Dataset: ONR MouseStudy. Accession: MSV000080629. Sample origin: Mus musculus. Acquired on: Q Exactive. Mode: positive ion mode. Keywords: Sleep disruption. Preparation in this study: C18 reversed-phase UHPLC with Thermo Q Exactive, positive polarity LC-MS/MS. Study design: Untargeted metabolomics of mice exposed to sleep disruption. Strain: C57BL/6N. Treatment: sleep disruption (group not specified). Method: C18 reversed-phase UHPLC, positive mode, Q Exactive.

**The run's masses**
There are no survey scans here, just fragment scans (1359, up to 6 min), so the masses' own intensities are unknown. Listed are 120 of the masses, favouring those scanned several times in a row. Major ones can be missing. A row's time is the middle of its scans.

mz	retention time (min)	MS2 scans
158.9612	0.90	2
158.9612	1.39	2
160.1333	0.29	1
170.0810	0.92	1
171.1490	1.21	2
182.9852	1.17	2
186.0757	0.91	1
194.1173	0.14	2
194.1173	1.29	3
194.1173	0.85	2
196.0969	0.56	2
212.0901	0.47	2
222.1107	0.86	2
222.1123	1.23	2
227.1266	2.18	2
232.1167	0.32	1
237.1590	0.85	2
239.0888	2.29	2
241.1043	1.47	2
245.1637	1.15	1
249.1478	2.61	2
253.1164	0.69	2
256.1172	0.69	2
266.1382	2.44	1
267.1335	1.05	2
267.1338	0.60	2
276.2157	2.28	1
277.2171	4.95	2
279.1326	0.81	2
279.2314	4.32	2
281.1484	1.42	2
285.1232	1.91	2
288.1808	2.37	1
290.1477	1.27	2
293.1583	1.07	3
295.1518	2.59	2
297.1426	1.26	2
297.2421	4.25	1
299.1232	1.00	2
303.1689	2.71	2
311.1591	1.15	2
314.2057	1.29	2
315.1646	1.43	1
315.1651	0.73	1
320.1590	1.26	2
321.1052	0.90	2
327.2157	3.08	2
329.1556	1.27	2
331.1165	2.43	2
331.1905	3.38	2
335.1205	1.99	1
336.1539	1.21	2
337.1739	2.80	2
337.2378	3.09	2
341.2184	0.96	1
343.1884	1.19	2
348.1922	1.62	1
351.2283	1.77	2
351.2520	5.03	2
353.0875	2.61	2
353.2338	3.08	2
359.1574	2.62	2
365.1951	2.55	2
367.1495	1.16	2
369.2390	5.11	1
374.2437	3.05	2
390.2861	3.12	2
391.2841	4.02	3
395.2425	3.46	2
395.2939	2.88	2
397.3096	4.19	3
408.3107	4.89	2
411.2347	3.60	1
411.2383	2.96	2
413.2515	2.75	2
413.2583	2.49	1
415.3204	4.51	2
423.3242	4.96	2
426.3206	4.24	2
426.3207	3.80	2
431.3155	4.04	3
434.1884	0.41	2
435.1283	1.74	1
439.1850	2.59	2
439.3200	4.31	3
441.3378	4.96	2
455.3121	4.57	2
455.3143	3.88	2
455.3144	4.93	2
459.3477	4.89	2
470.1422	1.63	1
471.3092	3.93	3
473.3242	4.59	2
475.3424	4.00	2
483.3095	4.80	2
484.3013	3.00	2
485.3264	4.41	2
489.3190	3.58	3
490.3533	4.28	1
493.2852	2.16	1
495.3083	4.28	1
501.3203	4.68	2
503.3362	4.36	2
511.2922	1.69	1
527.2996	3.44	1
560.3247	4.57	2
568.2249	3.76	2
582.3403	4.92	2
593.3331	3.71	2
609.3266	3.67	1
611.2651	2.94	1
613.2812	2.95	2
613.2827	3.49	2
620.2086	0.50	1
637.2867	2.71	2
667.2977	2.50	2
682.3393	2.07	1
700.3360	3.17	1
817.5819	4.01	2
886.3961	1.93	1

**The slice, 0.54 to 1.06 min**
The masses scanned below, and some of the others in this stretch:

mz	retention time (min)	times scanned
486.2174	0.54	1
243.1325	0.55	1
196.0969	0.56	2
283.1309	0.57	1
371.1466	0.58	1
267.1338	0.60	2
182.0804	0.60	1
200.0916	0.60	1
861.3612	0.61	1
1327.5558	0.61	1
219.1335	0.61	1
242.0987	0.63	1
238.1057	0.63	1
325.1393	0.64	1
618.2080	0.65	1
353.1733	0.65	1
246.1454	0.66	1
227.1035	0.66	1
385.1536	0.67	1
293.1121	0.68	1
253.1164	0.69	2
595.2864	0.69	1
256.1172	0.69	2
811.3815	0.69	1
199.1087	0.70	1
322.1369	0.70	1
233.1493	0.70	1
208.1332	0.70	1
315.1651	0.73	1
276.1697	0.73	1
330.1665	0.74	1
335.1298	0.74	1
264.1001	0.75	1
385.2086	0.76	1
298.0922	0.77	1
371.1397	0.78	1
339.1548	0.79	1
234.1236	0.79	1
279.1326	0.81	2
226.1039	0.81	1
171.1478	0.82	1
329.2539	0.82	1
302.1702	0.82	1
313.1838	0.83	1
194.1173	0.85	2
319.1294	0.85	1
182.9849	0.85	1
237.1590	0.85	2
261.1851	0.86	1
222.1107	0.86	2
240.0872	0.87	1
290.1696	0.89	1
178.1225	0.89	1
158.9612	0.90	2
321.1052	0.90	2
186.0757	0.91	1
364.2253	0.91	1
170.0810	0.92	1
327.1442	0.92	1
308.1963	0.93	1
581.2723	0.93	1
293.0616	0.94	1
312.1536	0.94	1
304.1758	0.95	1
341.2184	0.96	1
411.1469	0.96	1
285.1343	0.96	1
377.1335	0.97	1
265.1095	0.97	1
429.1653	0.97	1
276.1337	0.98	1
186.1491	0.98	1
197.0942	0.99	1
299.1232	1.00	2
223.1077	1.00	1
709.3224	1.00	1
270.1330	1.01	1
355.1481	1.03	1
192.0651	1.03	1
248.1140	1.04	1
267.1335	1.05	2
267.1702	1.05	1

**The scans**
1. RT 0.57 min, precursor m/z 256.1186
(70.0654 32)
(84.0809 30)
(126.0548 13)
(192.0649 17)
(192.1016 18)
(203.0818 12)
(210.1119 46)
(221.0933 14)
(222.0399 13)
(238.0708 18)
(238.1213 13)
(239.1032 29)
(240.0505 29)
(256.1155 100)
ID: Neutral losses: CH2O2 + H2O to 192.1016. Small ions: 84.0809 C5H10N+, 70.0654 C4H8N+. Formula candidates: C12H18NO5+, score 0.47. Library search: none.

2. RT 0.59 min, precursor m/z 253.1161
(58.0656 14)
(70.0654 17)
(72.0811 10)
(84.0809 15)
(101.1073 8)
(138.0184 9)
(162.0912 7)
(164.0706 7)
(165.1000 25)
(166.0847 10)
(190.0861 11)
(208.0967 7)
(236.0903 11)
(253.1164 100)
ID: [M+Na]+ of C10H18N2O4; best candidate, uncertain: N,N'-Diacetyl-lysine, CC(=O)NCCCCC(NC(C)=O)C(=O)O.
Structure candidates for C10H18N2O4 [M+Na]+, most likely first: 61% N,N'-Diacetyl-lysine, CC(=O)NCCCCC(NC(C)=O)C(=O)O | 39% not listed
Peak assignments: 58.0656: C3H8N+ | 70.0654: C4H8N+ | 72.0811: C4H10N+ | 84.0809: C5H10N+ | 101.1073: C5H13N2+ | 138.0184: C6H4NO3+ | 162.0912: C10H12NO+ | 164.0706: C9H10NO2+ | 165.1000: C7H14N2NaO+ loss of C3H4O3 | 166.0847: C7H13NNaO2+ loss of C3H5NO2 | 236.0903: C10H15NNaO4+ loss of NH3 | 253.1164: C10H18N2NaO4+ precursor

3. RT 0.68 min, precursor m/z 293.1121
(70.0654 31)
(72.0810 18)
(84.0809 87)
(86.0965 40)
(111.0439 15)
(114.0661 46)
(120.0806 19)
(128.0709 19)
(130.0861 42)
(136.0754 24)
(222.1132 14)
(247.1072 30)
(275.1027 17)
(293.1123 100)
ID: Neutral losses: H2O to 275.1027, CH2O2 to 247.1072. Small ions: 120.0806 C8H10N+, 86.0965 C5H12N+, 84.0809 C5H10N+, 72.0810 C4H10N+, 70.0654 C4H8N+. No confident formula. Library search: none.

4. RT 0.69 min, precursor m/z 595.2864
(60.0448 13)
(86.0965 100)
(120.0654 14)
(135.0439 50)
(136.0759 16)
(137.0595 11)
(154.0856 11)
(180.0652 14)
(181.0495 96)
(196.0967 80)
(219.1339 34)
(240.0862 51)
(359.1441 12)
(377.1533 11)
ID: Small ions: 120.0654 C4H10NO3+, 86.0965 C5H12N+, 60.0448 C2H6NO+. No confident formula. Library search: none.

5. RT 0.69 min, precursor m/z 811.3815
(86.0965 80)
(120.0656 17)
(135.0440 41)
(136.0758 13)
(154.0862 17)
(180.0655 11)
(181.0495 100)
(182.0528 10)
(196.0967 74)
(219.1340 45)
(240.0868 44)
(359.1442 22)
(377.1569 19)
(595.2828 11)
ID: Small ions: 120.0656 C4H10NO3+, 86.0965 C5H12N+. No confident formula. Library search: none.

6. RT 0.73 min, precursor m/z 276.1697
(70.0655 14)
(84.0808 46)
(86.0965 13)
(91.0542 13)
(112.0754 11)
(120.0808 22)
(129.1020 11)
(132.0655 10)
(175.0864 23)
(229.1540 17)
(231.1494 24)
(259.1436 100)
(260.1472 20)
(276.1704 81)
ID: Ion formula C15H22N3O2+; adduct and structure open. Likely class: Carboxylic acids and derivatives.
Structure candidates for C15H21N3O2 [M+H]+, most likely first: 41% 3-(4-aminobutyl)-6-benzylpiperazine-2,5-dione, NCCCCC1NC(=O)C(Cc2ccccc2)NC1=O | 59% not listed
Peak assignments: 70.0655: C4H8N+ | 84.0808: C5H10N+ | 86.0965: C5H12N+ | 91.0542: C7H7+ | 112.0754: C6H10NO+ | 120.0808: C8H10N+ | 129.1020: C6H13N2O+ | 175.0864: C10H11N2O+ | 231.1494: C14H19N2O+ loss of CH3NO | 259.1436: C15H19N2O2+ loss of NH3 | 276.1704: C15H22N3O2+ precursor

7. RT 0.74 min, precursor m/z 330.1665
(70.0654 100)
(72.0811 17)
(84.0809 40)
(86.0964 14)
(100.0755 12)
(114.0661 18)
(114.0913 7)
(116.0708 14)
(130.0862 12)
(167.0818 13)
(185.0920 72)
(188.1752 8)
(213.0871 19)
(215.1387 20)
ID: Likely formula C14H23N3O6 ([M+H]+, ion C14H24N3O6+).
Peak assignments: 70.0654: C4H8N+ | 72.0811: C4H10N+ | 84.0809: C5H10N+ | 86.0964: C5H12N+ | 100.0755: C5H10NO+ | 114.0661: C4H8N3O+ | 114.0913: C6H12NO+ | 116.0708: C5H10NO2+ | 130.0862: C6H12NO2+ | 167.0818: C8H11N2O2+ | 185.0920: C8H13N2O3+ | 213.0871: C9H13N2O4+ | 215.1387: C10H19N2O3+

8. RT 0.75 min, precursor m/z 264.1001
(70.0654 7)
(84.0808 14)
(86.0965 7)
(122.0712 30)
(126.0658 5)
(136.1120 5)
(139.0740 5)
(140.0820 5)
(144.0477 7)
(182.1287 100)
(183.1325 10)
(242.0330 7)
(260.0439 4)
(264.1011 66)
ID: Small ions: 86.0965 C5H12N+, 84.0808 C5H10N+, 70.0654 C4H8N+. No confident formula. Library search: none.

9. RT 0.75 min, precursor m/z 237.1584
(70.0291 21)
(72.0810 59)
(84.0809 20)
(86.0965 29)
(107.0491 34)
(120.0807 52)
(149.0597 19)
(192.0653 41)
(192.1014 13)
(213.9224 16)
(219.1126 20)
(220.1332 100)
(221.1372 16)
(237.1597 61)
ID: [M+H]+ of C13H20N2O2; best candidate, uncertain: N-(4-aminobutyl)-3-(4-hydroxyphenyl)propanimidic acid, NCCCCNC(=O)CCc1ccc(O)cc1.
Structure candidates for C13H20N2O2 [M+H]+, most likely first: 59% N-(4-aminobutyl)-3-(4-hydroxyphenyl)propanimidic acid, NCCCCNC(=O)CCc1ccc(O)cc1 | 5% N-(4-aminobutyl)-3-(2-hydroxyphenyl)propanamide, NCCCCNC(=O)CCc1ccccc1O | 36% not listed
Peak assignments: 70.0291: C3H4NO+ | 72.0810: C4H10N+ | 84.0809: C5H10N+ | 86.0965: C5H12N+ | 107.0491: C7H7O+ | 120.0807: C8H10N+ | 149.0597: C9H9O2+ loss of C4H12N2 | 192.1014: C11H14NO2+ loss of C2H7N | 220.1332: C13H18NO2+ loss of NH3 | 237.1597: C13H21N2O2+ precursor

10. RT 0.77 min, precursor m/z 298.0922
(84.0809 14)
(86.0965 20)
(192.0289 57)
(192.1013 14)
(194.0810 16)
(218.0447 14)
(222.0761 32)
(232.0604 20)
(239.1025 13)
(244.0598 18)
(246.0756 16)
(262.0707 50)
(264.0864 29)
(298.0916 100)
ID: Best ion formula, uncertain: C13H16NO7+.
Peak assignments: 84.0809: C5H10N+ | 86.0965: C5H12N+ | 192.0289: C9H6NO4+ | 192.1013: C11H14NO2+ | 194.0810: C10H12NO3+ | 218.0447: C11H8NO4+ | 222.0761: C11H12NO4+ loss of C2H4O3 | 232.0604: C12H10NO4+ | 244.0598: C13H10NO4+ loss of 3 H2O | 262.0707: C13H12NO5+ loss of 2 H2O | 298.0916: C13H16NO7+ precursor

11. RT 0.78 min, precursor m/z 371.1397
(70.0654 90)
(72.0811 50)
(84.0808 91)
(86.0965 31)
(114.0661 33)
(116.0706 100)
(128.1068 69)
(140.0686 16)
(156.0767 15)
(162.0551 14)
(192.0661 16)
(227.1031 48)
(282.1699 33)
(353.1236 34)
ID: Small ions: 116.0706 C5H10NO2+, 86.0965 C5H12N+, 84.0808 C5H10N+, 72.0811 C4H10N+, 70.0654 C4H8N+. No confident formula. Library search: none.

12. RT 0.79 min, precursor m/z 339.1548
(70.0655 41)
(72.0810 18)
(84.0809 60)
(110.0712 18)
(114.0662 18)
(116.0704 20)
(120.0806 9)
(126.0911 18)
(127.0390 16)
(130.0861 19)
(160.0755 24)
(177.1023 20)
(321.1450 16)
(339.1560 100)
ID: Ion C16H23N2O6+; neutral C16H22N2O6, RDBE 7; structure open.
Peak assignments: 70.0655: C4H8N+ | 72.0810: C4H10N+ | 84.0809: C5H10N+ | 116.0704: C5H10NO2+ | 120.0806: C8H10N+ | 126.0911: C7H12NO+ | 127.0390: C6H7O3+ | 130.0861: C6H12NO2+ | 160.0755: C10H10NO+ | 177.1023: C10H13N2O+ | 321.1450: C16H21N2O5+ loss of H2O | 339.1560: C16H23N2O6+ precursor

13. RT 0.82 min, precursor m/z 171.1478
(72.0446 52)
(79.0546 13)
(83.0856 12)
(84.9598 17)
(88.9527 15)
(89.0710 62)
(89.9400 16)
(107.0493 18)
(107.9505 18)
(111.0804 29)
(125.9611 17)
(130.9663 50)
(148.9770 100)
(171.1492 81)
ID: Likely formula C9H18N2O ([M+H]+, ion C9H19N2O+).

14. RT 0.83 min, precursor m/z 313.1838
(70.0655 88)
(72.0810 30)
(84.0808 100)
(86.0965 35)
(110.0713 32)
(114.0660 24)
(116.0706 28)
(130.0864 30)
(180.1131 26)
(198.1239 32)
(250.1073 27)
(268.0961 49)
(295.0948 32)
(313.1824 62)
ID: Small ions: 116.0706 C5H10NO2+, 86.0965 C5H12N+, 84.0808 C5H10N+, 72.0810 C4H10N+, 70.0655 C4H8N+. No confident formula. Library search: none.

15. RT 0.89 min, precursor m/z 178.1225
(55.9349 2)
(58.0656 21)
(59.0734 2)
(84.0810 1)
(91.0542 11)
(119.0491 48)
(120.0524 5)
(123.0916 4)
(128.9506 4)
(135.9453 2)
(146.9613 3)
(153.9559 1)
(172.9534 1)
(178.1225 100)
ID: Ion formula C11H16NO+; adduct and structure open.
Structure candidates for C11H16NO [M]+, most likely first: 18% (3-formylphenyl)methyl-trimethylazanium, C[N+](C)(C)Cc1cccc(C=O)c1 | 18% (2-formylphenyl)methyl-trimethylazanium, C[N+](C)(C)Cc1ccccc1C=O | 16% trimethyl(phenacyl)azanium, C[N+](C)(C)CC(=O)c1ccccc1 | 4% (4-formylphenyl)methyl-trimethylazanium, C[N+](C)(C)Cc1ccc(C=O)cc1 | 44% not listed
Peak assignments: 58.0656: C3H8N+ | 91.0542: C7H7+ loss of C4H9NO | 119.0491: C8H7O+ loss of C3H9N | 178.1225: C11H16NO+ precursor

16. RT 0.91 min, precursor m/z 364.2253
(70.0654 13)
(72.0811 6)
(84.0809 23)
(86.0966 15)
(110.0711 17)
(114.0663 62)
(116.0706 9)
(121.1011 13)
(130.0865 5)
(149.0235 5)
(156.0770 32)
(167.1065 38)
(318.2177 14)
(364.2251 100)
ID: Small ions: 116.0706 C5H10NO2+, 86.0966 C5H12N+, 84.0809 C5H10N+, 72.0811 C4H10N+, 70.0654 C4H8N+. No confident formula. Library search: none.

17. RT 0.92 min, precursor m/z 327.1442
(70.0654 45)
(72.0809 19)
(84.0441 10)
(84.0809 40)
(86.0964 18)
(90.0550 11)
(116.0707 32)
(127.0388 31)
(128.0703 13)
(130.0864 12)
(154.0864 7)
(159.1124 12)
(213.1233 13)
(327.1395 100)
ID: Small ions: 116.0707 C5H10NO2+, 90.0550 C3H8NO2+, 86.0964 C5H12N+, 84.0809 C5H10N+, 84.0441 C4H6NO+, 72.0809 C4H10N+, 70.0654 C4H8N+. Formula candidates: C17H19N4O3+, score 0.19. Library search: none.

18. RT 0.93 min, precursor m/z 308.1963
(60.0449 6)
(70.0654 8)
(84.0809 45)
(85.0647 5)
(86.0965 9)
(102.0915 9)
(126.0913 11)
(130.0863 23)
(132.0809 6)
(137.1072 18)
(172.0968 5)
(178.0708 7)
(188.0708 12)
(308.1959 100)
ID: Best ion formula, uncertain: C16H26N3O3+.
Peak assignments: 60.0449: C2H6NO+ | 70.0654: C4H8N+ | 84.0809: C5H10N+ | 85.0647: C5H9O+ | 86.0965: C5H12N+ | 102.0915: C5H12NO+ | 126.0913: C7H12NO+ | 130.0863: C6H12NO2+ | 132.0809: C9H10N+ | 137.1072: C8H13N2+ | 172.0968: C8H14NO3+ | 308.1959: C16H26N3O3+ precursor

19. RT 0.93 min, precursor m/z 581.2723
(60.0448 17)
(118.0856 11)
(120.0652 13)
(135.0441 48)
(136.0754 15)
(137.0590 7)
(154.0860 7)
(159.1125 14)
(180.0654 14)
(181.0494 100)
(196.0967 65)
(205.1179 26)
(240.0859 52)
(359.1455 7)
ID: Small ions: 120.0652 C4H10NO3+, 118.0856 C5H12NO2+, 60.0448 C2H6NO+. No confident formula. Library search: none.

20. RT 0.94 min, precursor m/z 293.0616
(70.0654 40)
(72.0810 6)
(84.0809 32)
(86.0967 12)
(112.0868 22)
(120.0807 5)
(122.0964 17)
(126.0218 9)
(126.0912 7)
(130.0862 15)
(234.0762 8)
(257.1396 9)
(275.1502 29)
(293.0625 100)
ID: Small ions: 86.0967 C5H12N+, 84.0809 C5H10N+, 72.0810 C4H10N+, 70.0654 C4H8N+. No confident formula. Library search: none.

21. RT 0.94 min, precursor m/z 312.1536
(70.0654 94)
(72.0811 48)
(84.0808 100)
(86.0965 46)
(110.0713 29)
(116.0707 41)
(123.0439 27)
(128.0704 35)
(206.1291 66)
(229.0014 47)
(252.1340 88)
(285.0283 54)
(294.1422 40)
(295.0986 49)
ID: Likely formula C12H23N3O5 ([M+Na]+, ion C12H23N3NaO5+). This ion alone may not settle the call.
Peak assignments: 70.0654: C4H8N+ | 72.0811: C4H10N+ | 84.0808: C5H10N+ | 86.0965: C5H12N+ | 110.0713: C5H8N3+ | 116.0707: C5H10NO2+ | 123.0439: C7H7O2+ | 128.0704: C6H10NO2+ | 206.1291: C11H16N3O+ | 252.1340: C12H18N3O3+ | 294.1422: C12H21N3NaO4+ loss of H2O

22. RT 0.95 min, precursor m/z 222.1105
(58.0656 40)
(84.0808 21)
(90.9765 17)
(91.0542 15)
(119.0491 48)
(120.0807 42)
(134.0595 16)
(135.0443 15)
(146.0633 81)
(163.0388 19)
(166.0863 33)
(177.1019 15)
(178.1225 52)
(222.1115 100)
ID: Ion formula C12H16NO3+; adduct and structure open.
Peak assignments: 58.0656: C3H8N+ | 84.0808: C5H10N+ | 91.0542: C7H7+ | 119.0491: C8H7O+ | 120.0807: C8H10N+ | 134.0595: C8H8NO+ loss of C4H8O2 | 135.0443: C8H7O2+ loss of C4H9NO | 163.0388: C9H7O3+ loss of C3H9N | 166.0863: C9H12NO2+ loss of C3H4O | 178.1225: C11H16NO+ loss of CO2 | 222.1115: C12H16NO3+ precursor

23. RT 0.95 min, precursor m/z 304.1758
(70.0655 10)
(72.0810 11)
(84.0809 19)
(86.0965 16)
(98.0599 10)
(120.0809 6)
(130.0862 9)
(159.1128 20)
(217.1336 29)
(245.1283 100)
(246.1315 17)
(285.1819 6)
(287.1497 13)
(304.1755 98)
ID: Likely N=C(N)NCCCC1NC(=O)C(Cc2ccccc2)NC1=O or a close isomer (C15H21N5O2, [M+H]+). Likely class: Carboxylic acids and derivatives.
Peak assignments: 70.0655: C4H8N+ | 72.0810: C4H10N+ | 84.0809: C5H10N+ | 86.0965: C5H12N+ | 98.0599: C5H8NO+ | 120.0809: C8H10N+ | 130.0862: C6H12NO2+ | 159.1128: C7H15N2O2+ | 217.1336: C13H17N2O+ loss of C2H5N3O | 245.1283: C14H17N2O2+ loss of CH5N3 | 287.1497: C15H19N4O2+ loss of NH3 | 304.1755: C15H22N5O2+ precursor

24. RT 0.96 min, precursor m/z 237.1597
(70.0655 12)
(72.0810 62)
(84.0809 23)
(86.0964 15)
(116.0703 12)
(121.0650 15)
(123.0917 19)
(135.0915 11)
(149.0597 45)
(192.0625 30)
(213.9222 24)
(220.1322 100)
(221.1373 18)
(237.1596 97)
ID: Likely formula C13H20N2O2 ([M+H]+, ion C13H21N2O2+).
Structure candidates for C13H20N2O2 [M+H]+, most likely first: 25% N-(4-aminobutyl)-3-(4-hydroxyphenyl)propanimidic acid, NCCCCNC(=O)CCc1ccc(O)cc1 | 10% NCCCCNC(=O)CCc1cccc(O)c1 (in silico) | 8% N-(4-aminobutyl)-3-(2-hydroxyphenyl)propanamide, NCCCCNC(=O)CCc1ccccc1O | 57% not listed
Peak assignments: 70.0655: C4H8N+ | 72.0810: C4H10N+ | 84.0809: C5H10N+ | 86.0964: C5H12N+ | 116.0703: C5H10NO2+ | 121.0650: C8H9O+ | 123.0917: C7H11N2+ | 135.0915: C8H11N2+ | 149.0597: C9H9O2+ loss of C4H12N2 | 220.1322: C13H18NO2+ loss of NH3 | 237.1596: C13H21N2O2+ precursor

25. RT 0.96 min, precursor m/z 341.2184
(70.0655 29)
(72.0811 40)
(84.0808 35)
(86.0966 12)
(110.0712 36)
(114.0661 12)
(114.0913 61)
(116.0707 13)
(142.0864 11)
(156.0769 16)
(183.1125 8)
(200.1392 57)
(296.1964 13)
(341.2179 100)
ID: Likely formula C16H28N4O4 ([M+H]+, ion C16H29N4O4+).
Peak assignments: 70.0655: C4H8N+ | 72.0811: C4H10N+ | 84.0808: C5H10N+ | 86.0966: C5H12N+ | 110.0712: C5H8N3+ | 114.0661: C4H8N3O+ | 114.0913: C6H12NO+ | 116.0707: C5H10NO2+ | 142.0864: C7H12NO2+ | 156.0769: C6H10N3O2+ | 183.1125: C9H15N2O2+ | 200.1392: C9H18N3O2+ | 296.1964: C15H26N3O3+ loss of CH3NO | 341.2179: C16H29N4O4+ precursor

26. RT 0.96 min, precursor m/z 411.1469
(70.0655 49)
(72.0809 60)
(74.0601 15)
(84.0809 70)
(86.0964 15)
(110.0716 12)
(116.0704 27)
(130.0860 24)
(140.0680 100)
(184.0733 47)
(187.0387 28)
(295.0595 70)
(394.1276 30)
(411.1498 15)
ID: Small ions: 116.0704 C5H10NO2+, 86.0964 C5H12N+, 84.0809 C5H10N+, 74.0601 C3H8NO+, 72.0809 C4H10N+, 70.0655 C4H8N+. No confident formula. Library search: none.

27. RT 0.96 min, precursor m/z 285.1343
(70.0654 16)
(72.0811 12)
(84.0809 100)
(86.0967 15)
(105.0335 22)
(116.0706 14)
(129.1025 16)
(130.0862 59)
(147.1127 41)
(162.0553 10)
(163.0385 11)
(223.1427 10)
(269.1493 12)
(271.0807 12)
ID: Best ion formula, uncertain: C15H17N4O2+. This scan alone may not settle the call.
Structure candidates, most likely first: 34% CYCLO(-HIS-PHE), O=C1NC(Cc2cnc[nH]2)C(=O)NC1Cc1ccccc1 as [M+H]+ | 3% Phe-his, NC(Cc1ccccc1)C(=O)NC(Cc1cnc[nH]1)C(=O)O as [M+H-H2O]+ | 63% not listed
Peak assignments: 70.0654: C4H8N+ | 72.0811: C4H10N+ | 84.0809: C5H10N+ | 86.0967: C5H12N+ | 105.0335: C7H5O+ | 116.0706: C5H10NO2+ | 130.0862: C6H12NO2+ | 162.0553: C9H8NO2+ | 163.0385: C7H5N3O2+•

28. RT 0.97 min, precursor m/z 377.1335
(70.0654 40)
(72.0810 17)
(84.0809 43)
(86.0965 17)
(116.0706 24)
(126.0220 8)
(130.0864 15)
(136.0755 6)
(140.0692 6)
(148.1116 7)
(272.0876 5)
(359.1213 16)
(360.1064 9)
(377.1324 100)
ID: Best ion formula, uncertain: C16H22N2NaO7+. This ion alone may not settle the call.
Peak assignments: 70.0654: C4H8N+ | 72.0810: C4H10N+ | 84.0809: C5H10N+ | 86.0965: C5H12N+ | 116.0706: C5H10NO2+ | 130.0864: C6H12NO2+ | 136.0755: C8H10NO+ | 140.0692: C5H11NNaO2+ | 148.1116: C10H14N+ | 272.0876: C13H15NNaO4+ | 359.1213: C16H20N2NaO6+ loss of H2O | 360.1064: C16H19NNaO7+ loss of NH3 | 377.1324: C16H22N2NaO7+ precursor

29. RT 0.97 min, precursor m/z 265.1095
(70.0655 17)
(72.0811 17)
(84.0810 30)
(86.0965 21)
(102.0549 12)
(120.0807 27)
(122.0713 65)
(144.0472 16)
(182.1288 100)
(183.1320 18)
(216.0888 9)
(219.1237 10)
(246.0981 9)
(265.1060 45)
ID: Best ion formula, uncertain: C12H17N4OS+. This scan alone may not settle the call.
Peak assignments: 70.0655: C4H8N+ | 72.0811: C4H10N+ | 84.0810: C5H10N+ | 86.0965: C5H12N+ | 120.0807: C8H10N+ | 122.0713: C6H8N3+ | 144.0472: C6H10NOS+ | 219.1237: C11H15N4O+ loss of CH2S

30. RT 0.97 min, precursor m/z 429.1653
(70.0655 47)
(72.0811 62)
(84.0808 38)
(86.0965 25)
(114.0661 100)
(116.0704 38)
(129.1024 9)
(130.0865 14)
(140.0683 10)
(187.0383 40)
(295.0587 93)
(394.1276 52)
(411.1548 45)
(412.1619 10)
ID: Neutral losses: H2O to 411.1548, H2O + NH3 to 394.1276. Small ions: 116.0704 C5H10NO2+, 86.0965 C5H12N+, 84.0808 C5H10N+, 72.0811 C4H10N+, 70.0655 C4H8N+. No confident formula. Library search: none.

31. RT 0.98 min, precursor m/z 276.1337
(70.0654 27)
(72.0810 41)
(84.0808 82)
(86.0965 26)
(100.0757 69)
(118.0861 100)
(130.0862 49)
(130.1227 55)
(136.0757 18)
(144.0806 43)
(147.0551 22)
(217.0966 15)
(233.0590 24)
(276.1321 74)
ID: Likely formula C14H17N3O3 ([M+H]+, ion C14H18N3O3+). This scan alone may not settle the call.
Structure candidates for C14H17N3O3 [M+H]+, most likely first: 45% tryptophylalanine, CC(NC(=O)C(N)Cc1c[nH]c2ccccc12)C(=O)O | 3% Alanyl-tryptophan, CC(N)C(=O)NC(Cc1c[nH]c2ccccc12)C(=O)O | 52% not listed
Peak assignments: 70.0654: C4H8N+ | 72.0810: C4H10N+ | 84.0808: C5H10N+ | 86.0965: C5H12N+ | 100.0757: C5H10NO+ | 118.0861: C5H12NO2+ | 130.0862: C6H12NO2+ | 136.0757: C8H10NO+ | 144.0806: C10H10N+ | 147.0551: C8H7N2O+ | 217.0966: C12H13N2O2+ loss of C2H5NO | 276.1321: C14H18N3O3+ precursor

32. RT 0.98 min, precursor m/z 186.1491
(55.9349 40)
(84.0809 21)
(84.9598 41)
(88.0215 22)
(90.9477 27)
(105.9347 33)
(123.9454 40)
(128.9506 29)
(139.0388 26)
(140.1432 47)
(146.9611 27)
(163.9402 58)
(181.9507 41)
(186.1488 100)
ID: Likely formula C10H19NO2 ([M+H]+, ion C10H20NO2+). Much of the strong signal is not assigned to this ion.

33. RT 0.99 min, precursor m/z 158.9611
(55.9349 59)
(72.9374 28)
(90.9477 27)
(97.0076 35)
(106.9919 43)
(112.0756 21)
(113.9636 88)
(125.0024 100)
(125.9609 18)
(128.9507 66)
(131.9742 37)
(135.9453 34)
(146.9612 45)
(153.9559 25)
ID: Likely inorganic or metal-containing ion.

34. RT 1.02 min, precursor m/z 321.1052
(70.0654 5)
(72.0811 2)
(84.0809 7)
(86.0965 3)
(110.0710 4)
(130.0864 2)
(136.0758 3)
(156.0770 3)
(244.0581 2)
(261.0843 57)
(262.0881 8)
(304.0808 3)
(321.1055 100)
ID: Best ion formula, uncertain: C13H18N2NaO6+. This ion alone may not settle the call.
Peak assignments: 70.0654: C4H8N+ | 84.0809: C5H10N+ | 86.0965: C5H12N+ | 136.0758: C8H10NO+ | 261.0843: C11H14N2NaO4+ loss of C2H4O2 | 304.0808: C13H15NNaO6+ loss of NH3 | 321.1055: C13H18N2NaO6+ precursor

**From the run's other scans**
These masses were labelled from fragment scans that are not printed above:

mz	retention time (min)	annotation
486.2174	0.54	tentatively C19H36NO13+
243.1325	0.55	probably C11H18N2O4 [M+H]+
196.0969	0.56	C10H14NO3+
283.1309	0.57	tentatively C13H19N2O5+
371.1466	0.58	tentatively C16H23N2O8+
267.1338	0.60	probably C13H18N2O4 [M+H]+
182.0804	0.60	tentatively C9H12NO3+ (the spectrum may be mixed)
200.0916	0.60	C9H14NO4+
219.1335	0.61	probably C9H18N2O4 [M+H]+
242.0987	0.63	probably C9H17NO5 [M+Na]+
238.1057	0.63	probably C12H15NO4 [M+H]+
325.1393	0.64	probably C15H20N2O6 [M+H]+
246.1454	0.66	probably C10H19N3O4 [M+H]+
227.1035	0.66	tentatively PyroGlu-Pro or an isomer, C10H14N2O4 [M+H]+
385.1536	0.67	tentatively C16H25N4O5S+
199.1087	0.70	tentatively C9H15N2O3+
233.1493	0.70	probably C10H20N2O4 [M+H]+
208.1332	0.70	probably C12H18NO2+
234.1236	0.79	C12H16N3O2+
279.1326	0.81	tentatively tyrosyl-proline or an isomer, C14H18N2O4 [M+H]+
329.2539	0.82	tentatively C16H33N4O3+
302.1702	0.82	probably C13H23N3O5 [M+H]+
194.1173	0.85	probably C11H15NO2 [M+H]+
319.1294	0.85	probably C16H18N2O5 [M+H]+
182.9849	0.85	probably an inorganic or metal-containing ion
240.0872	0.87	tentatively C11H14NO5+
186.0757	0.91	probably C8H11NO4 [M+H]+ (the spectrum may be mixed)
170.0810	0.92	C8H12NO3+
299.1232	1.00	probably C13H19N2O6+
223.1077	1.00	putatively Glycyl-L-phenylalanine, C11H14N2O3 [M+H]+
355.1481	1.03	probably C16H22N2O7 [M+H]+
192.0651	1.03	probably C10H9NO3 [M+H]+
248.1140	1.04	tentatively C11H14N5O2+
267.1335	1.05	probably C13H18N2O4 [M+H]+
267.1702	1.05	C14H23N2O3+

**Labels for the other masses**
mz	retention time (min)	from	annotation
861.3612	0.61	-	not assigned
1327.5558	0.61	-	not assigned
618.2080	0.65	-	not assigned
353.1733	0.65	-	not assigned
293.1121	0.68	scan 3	not assigned
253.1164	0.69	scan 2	tentatively N,N'-Diacetyl-lysine, C10H18N2O4 [M+Na]+
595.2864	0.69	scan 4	not assigned
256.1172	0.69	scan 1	not assigned
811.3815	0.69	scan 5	not assigned
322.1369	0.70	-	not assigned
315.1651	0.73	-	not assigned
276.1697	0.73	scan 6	C15H22N3O2+
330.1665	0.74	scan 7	probably C14H23N3O6 [M+H]+
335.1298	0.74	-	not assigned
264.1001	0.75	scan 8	not assigned
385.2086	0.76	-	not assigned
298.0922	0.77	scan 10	tentatively C13H16NO7+
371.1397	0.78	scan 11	not assigned
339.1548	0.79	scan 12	C16H23N2O6+
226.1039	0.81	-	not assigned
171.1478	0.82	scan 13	probably C9H18N2O [M+H]+
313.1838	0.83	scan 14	not assigned
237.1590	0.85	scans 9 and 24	tentatively N-(4-aminobutyl)-3-(4-hydroxyphenyl)propanimidic acid, C13H20N2O2 [M+H]+
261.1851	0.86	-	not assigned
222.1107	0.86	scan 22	C12H16NO3+
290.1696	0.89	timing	probably [M+H]+ of the molecule that gives 312.1536 (C12H23N3O5)
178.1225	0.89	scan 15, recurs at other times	C11H16NO+ (perhaps background, or a peak's tail)
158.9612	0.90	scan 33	probably an inorganic or metal-containing ion
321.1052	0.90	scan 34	tentatively C13H18N2NaO6+
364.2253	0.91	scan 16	not assigned
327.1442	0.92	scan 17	not assigned
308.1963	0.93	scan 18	tentatively C16H26N3O3+
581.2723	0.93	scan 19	not assigned
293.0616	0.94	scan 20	not assigned
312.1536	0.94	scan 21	probably C12H23N3O5 [M+Na]+
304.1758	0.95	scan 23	likely N=C(N)NCCCC1NC(=O)C(Cc2ccccc2)NC1=O or an isomer, C15H21N5O2 [M+H]+
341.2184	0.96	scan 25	probably C16H28N4O4 [M+H]+
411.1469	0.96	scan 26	not assigned
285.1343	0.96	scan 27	tentatively C15H17N4O2+
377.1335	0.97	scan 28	tentatively C16H22N2NaO7+
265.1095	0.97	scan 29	tentatively C12H17N4OS+
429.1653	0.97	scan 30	not assigned
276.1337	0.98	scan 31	probably C14H17N3O3 [M+H]+
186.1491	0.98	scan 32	probably C10H19NO2 [M+H]+ (the spectrum may be mixed)
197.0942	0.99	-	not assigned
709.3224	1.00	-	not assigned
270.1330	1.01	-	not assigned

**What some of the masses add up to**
- At 0.94 min, 2 masses probably come from one molecule, C12H23N3O5: 312.1536 [M+Na]+ and 290.1696 [M+H]+.